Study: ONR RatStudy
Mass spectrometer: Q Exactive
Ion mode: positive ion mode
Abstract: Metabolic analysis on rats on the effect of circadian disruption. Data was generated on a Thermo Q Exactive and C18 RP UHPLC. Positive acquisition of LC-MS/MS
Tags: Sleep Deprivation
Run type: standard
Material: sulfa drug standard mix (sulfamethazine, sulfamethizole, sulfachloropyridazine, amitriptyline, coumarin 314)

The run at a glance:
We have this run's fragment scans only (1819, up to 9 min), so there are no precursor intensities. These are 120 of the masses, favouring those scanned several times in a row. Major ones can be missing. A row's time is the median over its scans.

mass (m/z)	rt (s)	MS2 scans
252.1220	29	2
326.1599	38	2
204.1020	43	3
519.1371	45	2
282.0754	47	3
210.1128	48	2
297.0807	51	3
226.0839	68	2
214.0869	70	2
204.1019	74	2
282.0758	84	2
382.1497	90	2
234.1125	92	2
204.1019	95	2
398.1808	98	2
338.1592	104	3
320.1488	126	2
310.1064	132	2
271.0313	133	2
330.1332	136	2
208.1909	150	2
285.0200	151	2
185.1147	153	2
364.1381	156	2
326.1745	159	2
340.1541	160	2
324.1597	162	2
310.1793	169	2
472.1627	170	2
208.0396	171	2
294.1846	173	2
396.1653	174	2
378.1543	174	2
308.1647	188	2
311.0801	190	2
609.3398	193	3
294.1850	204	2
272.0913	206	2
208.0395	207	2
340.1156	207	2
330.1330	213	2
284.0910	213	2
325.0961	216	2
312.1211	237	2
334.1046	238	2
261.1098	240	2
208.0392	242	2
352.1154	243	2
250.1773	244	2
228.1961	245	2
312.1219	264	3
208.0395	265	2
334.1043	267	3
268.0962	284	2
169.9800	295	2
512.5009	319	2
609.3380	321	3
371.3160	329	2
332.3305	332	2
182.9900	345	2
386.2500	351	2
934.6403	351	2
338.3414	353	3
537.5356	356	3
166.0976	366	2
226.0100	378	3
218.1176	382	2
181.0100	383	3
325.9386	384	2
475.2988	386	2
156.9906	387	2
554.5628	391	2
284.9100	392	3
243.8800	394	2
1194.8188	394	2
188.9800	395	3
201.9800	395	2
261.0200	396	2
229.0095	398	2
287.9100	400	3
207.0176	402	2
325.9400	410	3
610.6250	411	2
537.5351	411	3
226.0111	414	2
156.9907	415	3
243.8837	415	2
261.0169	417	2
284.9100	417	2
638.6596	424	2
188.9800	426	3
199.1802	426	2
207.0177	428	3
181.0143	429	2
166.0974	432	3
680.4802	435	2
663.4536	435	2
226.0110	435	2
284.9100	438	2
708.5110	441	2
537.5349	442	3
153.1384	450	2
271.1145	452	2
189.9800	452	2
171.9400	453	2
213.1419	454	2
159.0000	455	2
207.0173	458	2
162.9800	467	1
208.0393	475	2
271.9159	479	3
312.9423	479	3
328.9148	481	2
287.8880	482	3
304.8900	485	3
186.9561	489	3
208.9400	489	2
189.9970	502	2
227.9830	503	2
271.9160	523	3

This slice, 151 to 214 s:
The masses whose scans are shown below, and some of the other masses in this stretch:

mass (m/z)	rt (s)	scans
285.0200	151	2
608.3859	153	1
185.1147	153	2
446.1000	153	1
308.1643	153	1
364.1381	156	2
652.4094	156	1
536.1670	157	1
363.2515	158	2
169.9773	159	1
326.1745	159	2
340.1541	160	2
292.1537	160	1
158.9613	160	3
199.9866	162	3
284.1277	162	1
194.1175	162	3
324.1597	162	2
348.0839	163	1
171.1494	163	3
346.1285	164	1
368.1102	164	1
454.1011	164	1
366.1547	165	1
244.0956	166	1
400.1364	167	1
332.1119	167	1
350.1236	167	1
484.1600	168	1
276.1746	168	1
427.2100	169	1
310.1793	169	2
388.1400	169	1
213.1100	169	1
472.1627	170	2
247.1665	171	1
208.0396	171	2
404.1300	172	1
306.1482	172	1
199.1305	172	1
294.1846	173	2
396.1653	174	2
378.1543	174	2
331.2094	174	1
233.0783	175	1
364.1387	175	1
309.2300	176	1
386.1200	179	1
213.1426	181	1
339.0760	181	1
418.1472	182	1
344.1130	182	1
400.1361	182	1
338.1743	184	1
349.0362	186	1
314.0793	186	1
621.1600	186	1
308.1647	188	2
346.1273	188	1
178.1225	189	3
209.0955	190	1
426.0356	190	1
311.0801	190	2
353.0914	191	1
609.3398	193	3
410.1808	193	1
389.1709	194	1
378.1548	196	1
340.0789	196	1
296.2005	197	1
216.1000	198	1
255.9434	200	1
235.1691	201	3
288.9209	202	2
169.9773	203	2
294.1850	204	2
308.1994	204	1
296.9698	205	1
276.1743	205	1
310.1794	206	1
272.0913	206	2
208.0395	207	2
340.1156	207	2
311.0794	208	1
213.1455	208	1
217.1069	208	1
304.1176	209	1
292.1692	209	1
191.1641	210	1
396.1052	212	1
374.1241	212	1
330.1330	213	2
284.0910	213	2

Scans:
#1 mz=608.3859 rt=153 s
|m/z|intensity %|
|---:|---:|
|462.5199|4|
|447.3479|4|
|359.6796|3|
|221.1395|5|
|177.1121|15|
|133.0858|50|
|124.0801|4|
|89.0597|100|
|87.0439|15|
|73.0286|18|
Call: C26H54O14, [M+NH4]+: HO-PEG13-OH or an isomer (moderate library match). OCCOCCOCCOCCOCCOCCOCCOCCOCCOCCOCCOCCOCCO.
Assigned peaks: 221.1395 = C10H21O5+; 177.1121 = C8H17O4+; 133.0858 = C6H13O3+; 89.0597 = C4H9O2+; 87.0439 = C4H7O2+

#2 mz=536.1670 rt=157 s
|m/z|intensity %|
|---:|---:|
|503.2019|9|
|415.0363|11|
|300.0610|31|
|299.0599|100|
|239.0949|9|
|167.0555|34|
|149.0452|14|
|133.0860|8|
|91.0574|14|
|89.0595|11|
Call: Likely siloxane background ion. Confidence 0.95.

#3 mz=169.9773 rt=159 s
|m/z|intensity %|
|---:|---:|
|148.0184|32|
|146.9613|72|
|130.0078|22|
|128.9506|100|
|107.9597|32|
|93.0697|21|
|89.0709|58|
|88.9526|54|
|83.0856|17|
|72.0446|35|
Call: Likely metal adduct ion. Confidence 0.53.

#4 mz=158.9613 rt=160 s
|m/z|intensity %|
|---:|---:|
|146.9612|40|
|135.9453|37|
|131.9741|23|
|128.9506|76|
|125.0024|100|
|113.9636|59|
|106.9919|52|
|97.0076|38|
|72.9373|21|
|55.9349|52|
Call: Likely salt cluster ion. Confidence 0.80.

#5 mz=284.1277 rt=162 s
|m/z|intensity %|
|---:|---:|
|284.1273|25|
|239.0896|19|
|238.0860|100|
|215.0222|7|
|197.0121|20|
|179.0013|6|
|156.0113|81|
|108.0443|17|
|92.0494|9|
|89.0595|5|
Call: Likely formula C17H17NO3 ([M+H]+, ion C17H18NO3+).

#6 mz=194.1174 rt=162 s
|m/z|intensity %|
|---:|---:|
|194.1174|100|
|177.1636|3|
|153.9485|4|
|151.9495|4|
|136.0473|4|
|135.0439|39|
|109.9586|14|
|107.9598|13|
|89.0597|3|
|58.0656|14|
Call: Likely formula C11H15NO2 ([M+H]+, ion C11H16NO2+). Confidence 0.90. Likely class: Benzene and substituted derivatives.
Assigned peaks: 194.1174 = precursor; 135.0439 = C8H7O2+; 58.0656 = C3H8N+

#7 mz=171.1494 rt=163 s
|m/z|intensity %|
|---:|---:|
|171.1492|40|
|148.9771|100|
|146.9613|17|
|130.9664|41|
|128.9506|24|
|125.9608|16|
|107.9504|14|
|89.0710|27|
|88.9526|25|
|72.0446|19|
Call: Tentative composition C9H19N2O+. Some main peaks are unassigned, so the spectrum may be mixed.

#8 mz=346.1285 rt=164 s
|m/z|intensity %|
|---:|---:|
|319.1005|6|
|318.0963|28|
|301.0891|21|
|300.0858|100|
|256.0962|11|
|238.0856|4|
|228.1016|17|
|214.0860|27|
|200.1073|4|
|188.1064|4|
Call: Likely formula C18H19NO6 ([M+H]+, ion C18H20NO6+). This scan alone may not settle the call. Confidence 0.77.
Assigned peaks: 318.0963 = C16H16NO6+; 300.0858 = C16H14NO5+; 256.0962 = C15H14NO3+; 228.1016 = C14H14NO2+; 214.0860 = C13H12NO2+; 200.1073 = C13H14NO+; 188.1064 = C12H14NO+

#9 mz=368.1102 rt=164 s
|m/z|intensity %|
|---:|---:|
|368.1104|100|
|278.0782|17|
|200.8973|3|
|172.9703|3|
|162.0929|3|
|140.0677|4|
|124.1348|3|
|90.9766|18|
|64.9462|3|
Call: Appears at about the same time as scan 8, and together they fit one molecule, C18H19NO6, as [M+H]+ there and [M+Na]+ here. The ion is then C18H19NNaO6+.

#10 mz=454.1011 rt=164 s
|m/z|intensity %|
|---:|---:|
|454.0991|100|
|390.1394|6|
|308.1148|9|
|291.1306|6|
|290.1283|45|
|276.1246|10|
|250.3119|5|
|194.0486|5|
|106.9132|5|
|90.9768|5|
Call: Likely Cc1ccc(-n2[nH]c(C)c(C=Nc3ccc(S(=O)(=O)Nc4nccs4)cc3)c2=O)cc1 (C21H19N5O3S2, [M+H]+). Confidence 0.70.
Ranked candidates for C21H19N5O3S2 [M+H]+: 70% Cc1ccc(-n2[nH]c(C)c(C=Nc3ccc(S(=O)(=O)Nc4nccs4)cc3)c2=O)cc1; 30% not listed
Assigned peaks: 454.0991 = precursor; 390.1394 = C21H20N5OS+; 308.1148 = C16H14N5O2+; 290.1283 = C18H16N3O+; 276.1246 = C16H14N5+; 194.0486 = C7H8N5S+

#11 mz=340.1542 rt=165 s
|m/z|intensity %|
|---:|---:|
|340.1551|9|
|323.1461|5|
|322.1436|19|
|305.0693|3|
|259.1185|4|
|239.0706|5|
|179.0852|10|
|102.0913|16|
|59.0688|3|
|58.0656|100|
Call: The ion is C20H22NO4+. This scan alone may not settle the call. Confidence 0.96.
Assigned peaks: 340.1551 = precursor; 322.1436 = C20H20NO3+; 239.0706 = C15H11O3+; 179.0852 = C14H11+; 102.0913 = C5H12NO+; 58.0656 = C3H8N+

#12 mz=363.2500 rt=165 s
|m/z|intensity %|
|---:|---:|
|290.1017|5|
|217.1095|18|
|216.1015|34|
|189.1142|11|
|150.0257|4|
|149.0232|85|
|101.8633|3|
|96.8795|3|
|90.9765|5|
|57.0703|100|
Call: Likely formula C22H34O4 ([M+H]+, ion C22H35O4+). Confidence 0.87. Likely class: Benzene and substituted derivatives. This scan alone may not settle the call.
Ranked candidates for C22H34O4 [M+H]+: 34% Diisoheptyl phthalate, CC(C)CCCCOC(=O)c1ccccc1C(=O)OCCCCC(C)C; 18% Diheptyl phthalate, CCCCCCCOC(=O)c1ccccc1C(=O)OCCCCCCC; 48% not listed
Assigned peaks: 149.0232 = C8H5O3+; 57.0703 = C4H9+

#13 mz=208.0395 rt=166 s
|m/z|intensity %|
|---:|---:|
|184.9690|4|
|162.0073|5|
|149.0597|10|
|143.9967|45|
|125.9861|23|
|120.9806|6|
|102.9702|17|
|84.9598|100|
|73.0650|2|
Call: Reads as calcium adduct ion (CaC7H10N3O2+). Confidence 0.80.

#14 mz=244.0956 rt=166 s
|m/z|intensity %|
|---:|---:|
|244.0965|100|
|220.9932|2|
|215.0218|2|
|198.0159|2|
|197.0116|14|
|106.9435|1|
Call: Tentative composition C12H15NNaO3+. This ion alone may not settle the call.

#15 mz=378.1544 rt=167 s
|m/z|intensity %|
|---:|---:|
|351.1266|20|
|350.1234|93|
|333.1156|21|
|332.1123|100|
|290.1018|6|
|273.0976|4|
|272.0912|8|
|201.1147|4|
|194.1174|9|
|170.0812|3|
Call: Tentative composition C19H24NO7+. Confidence 0.75.
Assigned peaks: 350.1234 = C17H20NO7+; 332.1123 = C17H18NO6+; 290.1018 = C15H16NO5+; 272.0912 = C15H14NO4+; 194.1174 = C11H16NO2+

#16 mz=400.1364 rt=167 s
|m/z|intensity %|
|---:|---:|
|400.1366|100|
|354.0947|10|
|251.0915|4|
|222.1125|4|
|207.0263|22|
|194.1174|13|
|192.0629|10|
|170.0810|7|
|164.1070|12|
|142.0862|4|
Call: Mass differences fit C2H6O to 354.0947.

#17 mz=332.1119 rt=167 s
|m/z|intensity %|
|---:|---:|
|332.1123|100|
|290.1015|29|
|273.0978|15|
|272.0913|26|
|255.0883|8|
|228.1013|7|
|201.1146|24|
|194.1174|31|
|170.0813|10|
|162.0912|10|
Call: Tentative composition C17H18NO6+. Confidence 0.78.
Assigned peaks: 332.1123 = precursor; 290.1015 = C15H16NO5+; 272.0913 = C15H14NO4+; 228.1013 = C14H14NO2+; 170.0813 = C8H12NO3+; 162.0912 = C10H12NO+

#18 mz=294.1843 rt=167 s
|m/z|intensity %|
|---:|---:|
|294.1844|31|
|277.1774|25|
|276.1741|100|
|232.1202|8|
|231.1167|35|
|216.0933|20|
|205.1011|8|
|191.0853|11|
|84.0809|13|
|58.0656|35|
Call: Likely E-10-Hydroxyamitriptyline, CN(C)CCC=C1c2ccccc2CC(O)c2ccccc21 (C20H23NO, [M+H]+). Confidence 0.73. Likely class: Dibenzocycloheptenes.
Ranked candidates for C20H23NO [M+H]+: 73% E-10-Hydroxyamitriptyline, CN(C)CCC=C1c2ccccc2CC(O)c2ccccc21; 5% CN(C)CCCC1(O)c2ccccc2C=Cc2ccccc21; 22% not listed
Assigned peaks: 294.1844 = precursor; 276.1741 = C20H22N+; 231.1167 = C18H15+; 205.1011 = C16H13+; 191.0853 = C15H11+; 84.0809 = C5H10N+; 58.0656 = C3H8N+ dimethyliminium

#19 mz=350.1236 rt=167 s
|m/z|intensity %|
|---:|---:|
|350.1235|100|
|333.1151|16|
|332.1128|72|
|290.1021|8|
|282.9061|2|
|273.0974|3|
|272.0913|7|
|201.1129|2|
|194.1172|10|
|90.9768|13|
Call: Mass differences fit H2O to 332.1128, C2H4O2 to 290.1021. Candidate ion formulas, none certain: C17H20NO7+, score 0.89. Top candidate: [M+H]+ of C17H19NO7. Assuming C17H20NO7+: assigned product ions: 332.1128 C17H18NO6+, 290.1021 C15H16NO5+, 272.0913 C15H14NO4+, 194.1172 C11H16NO2+.

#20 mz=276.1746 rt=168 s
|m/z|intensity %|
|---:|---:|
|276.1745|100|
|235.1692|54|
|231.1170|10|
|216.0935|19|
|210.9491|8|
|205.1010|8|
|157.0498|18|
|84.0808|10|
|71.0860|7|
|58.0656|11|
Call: Likely formula C20H21N ([M+H]+, ion C20H22N+).

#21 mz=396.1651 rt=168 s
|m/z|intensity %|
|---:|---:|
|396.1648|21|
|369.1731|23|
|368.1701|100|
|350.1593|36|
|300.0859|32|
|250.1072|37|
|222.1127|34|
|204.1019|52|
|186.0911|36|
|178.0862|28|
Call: Likely formula C19H25NO8 ([M+H]+, ion C19H26NO8+). Confidence 0.89.
Assigned peaks: 396.1648 = precursor; 368.1701 = C18H26NO7+; 350.1593 = C18H24NO6+; 300.0859 = C16H14NO5+; 250.1072 = C13H16NO4+; 222.1127 = C12H16NO3+; 204.1019 = C12H14NO2+; 186.0911 = C12H12NO+; 178.0862 = C10H12NO2+

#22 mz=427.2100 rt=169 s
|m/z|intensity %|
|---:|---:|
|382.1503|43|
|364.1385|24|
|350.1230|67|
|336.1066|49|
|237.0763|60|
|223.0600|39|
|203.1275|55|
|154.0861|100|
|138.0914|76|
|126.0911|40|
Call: Mass differences fit C2H7N to 382.1503.

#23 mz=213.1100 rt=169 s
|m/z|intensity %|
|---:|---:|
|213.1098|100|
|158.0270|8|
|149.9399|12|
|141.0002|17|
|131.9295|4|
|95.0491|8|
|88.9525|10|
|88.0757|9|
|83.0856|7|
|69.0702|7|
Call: Tentative composition C9H18NaO4+. This spectrum alone may not be enough to confirm it.

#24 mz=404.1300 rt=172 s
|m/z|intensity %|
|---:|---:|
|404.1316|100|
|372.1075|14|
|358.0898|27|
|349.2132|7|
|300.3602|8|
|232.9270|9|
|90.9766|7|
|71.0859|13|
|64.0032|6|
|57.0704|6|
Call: Tentative composition C18H23NNaO8+. This ion alone may not settle the call. Confidence 0.80.
Assigned peaks: 404.1316 = precursor; 372.1075 = C17H19NNaO7+; 358.0898 = C16H17NNaO7+; 71.0859 = C5H11+; 57.0704 = C4H9+

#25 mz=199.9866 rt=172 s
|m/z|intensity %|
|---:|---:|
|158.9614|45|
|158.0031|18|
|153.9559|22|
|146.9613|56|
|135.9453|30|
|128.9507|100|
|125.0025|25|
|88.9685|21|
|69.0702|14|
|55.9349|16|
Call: Likely inorganic or metal-containing ion. Confidence 0.80.

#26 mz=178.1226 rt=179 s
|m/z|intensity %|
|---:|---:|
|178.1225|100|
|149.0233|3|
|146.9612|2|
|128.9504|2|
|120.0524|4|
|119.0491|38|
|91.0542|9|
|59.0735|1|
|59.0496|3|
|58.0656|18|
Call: The ion is C11H16NO+. Confidence 1.00.
Ranked candidates for C11H16NO [M]+: 31% (3-formylphenyl)methyl-trimethylazanium, C[N+](C)(C)Cc1cccc(C=O)c1; 27% (2-formylphenyl)methyl-trimethylazanium, C[N+](C)(C)Cc1ccccc1C=O; 16% trimethyl(phenacyl)azanium, C[N+](C)(C)CC(=O)c1ccccc1; 4% (4-formylphenyl)methyl-trimethylazanium, C[N+](C)(C)Cc1ccc(C=O)cc1; 22% not listed
Assigned peaks: 178.1225 = precursor; 119.0491 = C8H7O+; 91.0542 = C7H7+; 59.0496 = C3H7O+; 58.0656 = C3H8N+

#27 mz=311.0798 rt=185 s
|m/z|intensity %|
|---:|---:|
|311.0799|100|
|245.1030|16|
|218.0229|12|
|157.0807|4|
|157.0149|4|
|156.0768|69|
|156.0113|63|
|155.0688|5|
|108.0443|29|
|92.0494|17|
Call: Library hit: Sulfadimethoxine; C12H14N4O4S; [M+H]+; COc1cc(NS(=O)(=O)c2ccc(N)cc2)nc(OC)n1. Could also be Sulfadoxine (COc1ncnc(NS(=O)(=O)c2ccc(N)cc2)c1OC). Class: Benzenoids > Benzene and substituted derivatives.
Assigned peaks: 311.0799 = precursor; 245.1030 = C12H13N4O2+; 218.0229 = C6H8N3O4S+; 156.0768 = C6H10N3O2+; 156.0113 = C6H6NO2S+; 108.0443 = C6H6NO+; 92.0494 = C6H6N+

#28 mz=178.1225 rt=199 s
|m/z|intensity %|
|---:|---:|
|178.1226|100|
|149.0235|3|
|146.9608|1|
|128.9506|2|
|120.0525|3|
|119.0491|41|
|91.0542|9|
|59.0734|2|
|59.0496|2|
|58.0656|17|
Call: The ion is C11H16NO+. Confidence 1.00. Likely class: Benzene and substituted derivatives.
Ranked candidates for C11H16NO [M]+: 31% (3-formylphenyl)methyl-trimethylazanium, C[N+](C)(C)Cc1cccc(C=O)c1; 27% (2-formylphenyl)methyl-trimethylazanium, C[N+](C)(C)Cc1ccccc1C=O; 16% trimethyl(phenacyl)azanium, C[N+](C)(C)CC(=O)c1ccccc1; 4% (4-formylphenyl)methyl-trimethylazanium, C[N+](C)(C)Cc1ccc(C=O)cc1; 22% not listed
Assigned peaks: 178.1226 = precursor; 119.0491 = C8H7O+; 91.0542 = C7H7+; 59.0496 = C3H7O+; 58.0656 = C3H8N+

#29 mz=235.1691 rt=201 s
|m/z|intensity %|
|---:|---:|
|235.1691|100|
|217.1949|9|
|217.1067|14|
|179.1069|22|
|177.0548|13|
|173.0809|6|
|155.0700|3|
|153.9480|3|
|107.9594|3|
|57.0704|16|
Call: Likely formula C15H22O2 ([M+H]+, ion C15H23O2+).

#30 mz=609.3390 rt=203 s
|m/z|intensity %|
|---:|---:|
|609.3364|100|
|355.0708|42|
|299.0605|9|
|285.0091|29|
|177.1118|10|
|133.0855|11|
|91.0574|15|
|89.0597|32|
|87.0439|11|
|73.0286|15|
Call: Likely siloxane background ion. This scan alone may not settle the call. Confidence 0.93.

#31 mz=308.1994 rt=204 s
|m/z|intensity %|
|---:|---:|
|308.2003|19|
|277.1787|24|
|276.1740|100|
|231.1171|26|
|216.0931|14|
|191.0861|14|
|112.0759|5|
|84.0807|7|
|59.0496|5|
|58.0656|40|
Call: Likely formula C21H25NO ([M+H]+, ion C21H26NO+). Confidence 0.70.
Ranked candidates for C21H25NO [M+H]+: 14% COC1(CCCN(C)C)c2ccccc2C=Cc2ccccc21 (in silico); 86% not listed
Assigned peaks: 308.2003 = precursor; 276.1740 = C20H22N+; 231.1171 = C18H15+; 191.0861 = C15H11+; 112.0759 = C6H10NO+; 84.0807 = C5H10N+; 59.0496 = C3H7O+; 58.0656 = C3H8N+

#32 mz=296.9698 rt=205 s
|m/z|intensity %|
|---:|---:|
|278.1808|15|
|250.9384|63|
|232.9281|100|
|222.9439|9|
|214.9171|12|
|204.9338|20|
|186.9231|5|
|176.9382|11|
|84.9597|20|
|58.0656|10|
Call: Likely inorganic or metal-containing ion. Confidence 0.80.

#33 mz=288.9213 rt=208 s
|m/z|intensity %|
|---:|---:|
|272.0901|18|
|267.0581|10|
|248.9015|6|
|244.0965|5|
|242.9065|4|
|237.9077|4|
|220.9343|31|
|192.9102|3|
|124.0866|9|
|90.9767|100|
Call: Likely inorganic or metal-containing ion. Confidence 0.80.

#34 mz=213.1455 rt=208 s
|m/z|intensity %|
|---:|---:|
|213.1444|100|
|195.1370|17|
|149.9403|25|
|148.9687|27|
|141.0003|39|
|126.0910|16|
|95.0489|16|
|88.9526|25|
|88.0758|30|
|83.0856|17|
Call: The ion is C10H22NaO3+. This ion alone may not settle the call.

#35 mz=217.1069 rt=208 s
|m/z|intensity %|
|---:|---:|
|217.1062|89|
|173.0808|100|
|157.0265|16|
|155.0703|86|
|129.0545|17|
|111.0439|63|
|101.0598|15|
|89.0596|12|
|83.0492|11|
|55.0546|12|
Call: The ion is C10H17O5+. Confidence 0.99.
Assigned peaks: 217.1062 = precursor; 173.0808 = C8H13O4+; 155.0703 = C8H11O3+; 129.0545 = C6H9O3+; 111.0439 = C6H7O2+; 101.0598 = C5H9O2+; 89.0596 = C4H9O2+; 83.0492 = C5H7O+; 55.0546 = C4H7+

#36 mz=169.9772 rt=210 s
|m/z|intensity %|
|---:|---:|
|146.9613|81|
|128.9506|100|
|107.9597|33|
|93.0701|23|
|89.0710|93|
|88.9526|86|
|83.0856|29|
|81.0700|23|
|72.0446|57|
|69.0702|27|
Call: No confident match or formula.

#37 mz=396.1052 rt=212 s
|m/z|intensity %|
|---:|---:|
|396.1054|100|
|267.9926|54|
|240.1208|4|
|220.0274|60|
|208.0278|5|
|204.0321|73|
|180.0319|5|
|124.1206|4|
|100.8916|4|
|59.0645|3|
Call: Tentative composition C19H19NNaO7+. This ion alone may not settle the call.

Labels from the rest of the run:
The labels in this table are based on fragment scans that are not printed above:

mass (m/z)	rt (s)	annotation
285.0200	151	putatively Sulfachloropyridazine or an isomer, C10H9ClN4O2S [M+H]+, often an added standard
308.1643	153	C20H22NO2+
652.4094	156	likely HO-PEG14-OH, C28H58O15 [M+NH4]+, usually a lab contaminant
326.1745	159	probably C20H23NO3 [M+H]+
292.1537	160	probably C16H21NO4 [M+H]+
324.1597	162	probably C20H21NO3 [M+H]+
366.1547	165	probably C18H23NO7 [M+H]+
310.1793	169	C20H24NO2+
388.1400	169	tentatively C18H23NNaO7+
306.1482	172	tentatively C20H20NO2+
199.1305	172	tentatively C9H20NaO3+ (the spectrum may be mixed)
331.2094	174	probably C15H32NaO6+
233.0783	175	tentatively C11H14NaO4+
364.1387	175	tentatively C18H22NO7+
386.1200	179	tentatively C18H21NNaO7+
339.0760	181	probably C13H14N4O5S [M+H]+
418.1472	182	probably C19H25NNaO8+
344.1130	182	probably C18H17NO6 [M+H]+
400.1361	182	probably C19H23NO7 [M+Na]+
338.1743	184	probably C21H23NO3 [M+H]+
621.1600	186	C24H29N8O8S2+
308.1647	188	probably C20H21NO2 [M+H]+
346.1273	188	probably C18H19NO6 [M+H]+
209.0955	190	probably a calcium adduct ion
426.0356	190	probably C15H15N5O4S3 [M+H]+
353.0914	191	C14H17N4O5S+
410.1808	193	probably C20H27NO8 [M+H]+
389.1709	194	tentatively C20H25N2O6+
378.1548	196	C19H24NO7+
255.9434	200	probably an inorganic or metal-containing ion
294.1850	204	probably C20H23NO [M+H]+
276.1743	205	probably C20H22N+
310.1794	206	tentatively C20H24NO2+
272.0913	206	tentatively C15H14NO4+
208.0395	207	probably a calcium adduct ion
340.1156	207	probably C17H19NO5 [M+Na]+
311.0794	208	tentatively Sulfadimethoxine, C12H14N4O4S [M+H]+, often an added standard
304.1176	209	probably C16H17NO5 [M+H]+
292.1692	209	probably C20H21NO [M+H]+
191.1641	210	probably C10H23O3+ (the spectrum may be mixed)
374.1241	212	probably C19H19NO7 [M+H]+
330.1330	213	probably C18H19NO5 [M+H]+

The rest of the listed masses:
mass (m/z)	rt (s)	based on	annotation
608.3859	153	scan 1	tentatively HO-PEG13-OH or an isomer, C26H54O14 [M+NH4]+, usually a lab contaminant
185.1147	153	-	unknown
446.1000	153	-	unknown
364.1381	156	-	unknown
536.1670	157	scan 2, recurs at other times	probably a siloxane background ion (perhaps background, or a peak's tail)
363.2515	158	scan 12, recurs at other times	probably C22H34O4 [M+H]+ (perhaps background, or a peak's tail)
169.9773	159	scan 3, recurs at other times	probably a metal adduct ion (perhaps background, or a peak's tail)
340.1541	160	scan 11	probably C20H22NO4+
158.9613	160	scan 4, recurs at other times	probably a salt cluster ion (perhaps background, or a peak's tail)
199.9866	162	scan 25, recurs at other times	probably an inorganic or metal-containing ion (perhaps background, or a peak's tail)
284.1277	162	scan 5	probably C17H17NO3 [M+H]+
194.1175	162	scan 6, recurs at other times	probably C11H15NO2 [M+H]+ (perhaps background, or a peak's tail)
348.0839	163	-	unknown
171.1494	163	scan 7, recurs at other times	tentatively C9H19N2O+ (the spectrum may be mixed) (perhaps background, or a peak's tail)
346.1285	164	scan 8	probably C18H19NO6 [M+H]+
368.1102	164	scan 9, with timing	probably [M+Na]+ of the molecule that gives 346.1285 (C18H19NO6)
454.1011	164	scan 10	likely Cc1ccc(-n2[nH]c(C)c(C=Nc3ccc(S(=O)(=O)Nc4nccs4)cc3)c2=O)cc1, C21H19N5O3S2 [M+H]+
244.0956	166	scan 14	tentatively C12H15NNaO3+
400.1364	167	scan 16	unknown
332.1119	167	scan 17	tentatively C17H18NO6+
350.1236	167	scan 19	unknown
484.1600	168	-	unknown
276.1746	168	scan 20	probably C20H21N [M+H]+
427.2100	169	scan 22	unknown
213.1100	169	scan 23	tentatively C9H18NaO4+
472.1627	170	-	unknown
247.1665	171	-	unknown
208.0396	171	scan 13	probably a calcium adduct ion
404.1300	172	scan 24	tentatively C18H23NNaO8+
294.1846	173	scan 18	likely E-10-Hydroxyamitriptyline, C20H23NO [M+H]+
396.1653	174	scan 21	probably C19H25NO8 [M+H]+
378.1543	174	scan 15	tentatively C19H24NO7+
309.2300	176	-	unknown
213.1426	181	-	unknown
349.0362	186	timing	probably [M+K]+ of the molecule that gives 311.0801 (putatively Sulfadimethoxine or an isomer), often an added standard
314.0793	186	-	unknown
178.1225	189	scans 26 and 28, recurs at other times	C11H16NO+ (perhaps background, or a peak's tail)
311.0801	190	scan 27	putatively Sulfadimethoxine or an isomer, C12H14N4O4S [M+H]+, often an added standard
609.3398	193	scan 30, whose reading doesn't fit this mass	unknown
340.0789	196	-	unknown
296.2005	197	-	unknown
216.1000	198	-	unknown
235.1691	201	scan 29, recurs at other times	probably C15H22O2 [M+H]+ (perhaps background, or a peak's tail)
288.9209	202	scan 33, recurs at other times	probably an inorganic or metal-containing ion (perhaps background, or a peak's tail)
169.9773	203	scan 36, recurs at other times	unknown (perhaps background, or a peak's tail)
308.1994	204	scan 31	probably C21H25NO [M+H]+
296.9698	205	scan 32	probably an inorganic or metal-containing ion
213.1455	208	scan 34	probably C10H22NaO3+
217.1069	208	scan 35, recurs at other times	C10H17O5+ (perhaps background, or a peak's tail)
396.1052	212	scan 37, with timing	probably [M+Na]+ of the molecule that gives 374.1241 (C19H19NO7)
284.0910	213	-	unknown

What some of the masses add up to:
- At 164 s, 2 masses probably come from one molecule, C18H19NO6: 346.1285 [M+H]+ and 368.1102 [M+Na]+.
- At 190 s, 2 masses probably come from one molecule, putatively Sulfadimethoxine or an isomer (C12H14N4O4S), often an added standard: 311.0801 [M+H]+ and 349.0362 [M+K]+.
- At 212 s, 2 masses probably come from one molecule, C19H19NO7: 374.1241 [M+H]+ and 396.1052 [M+Na]+.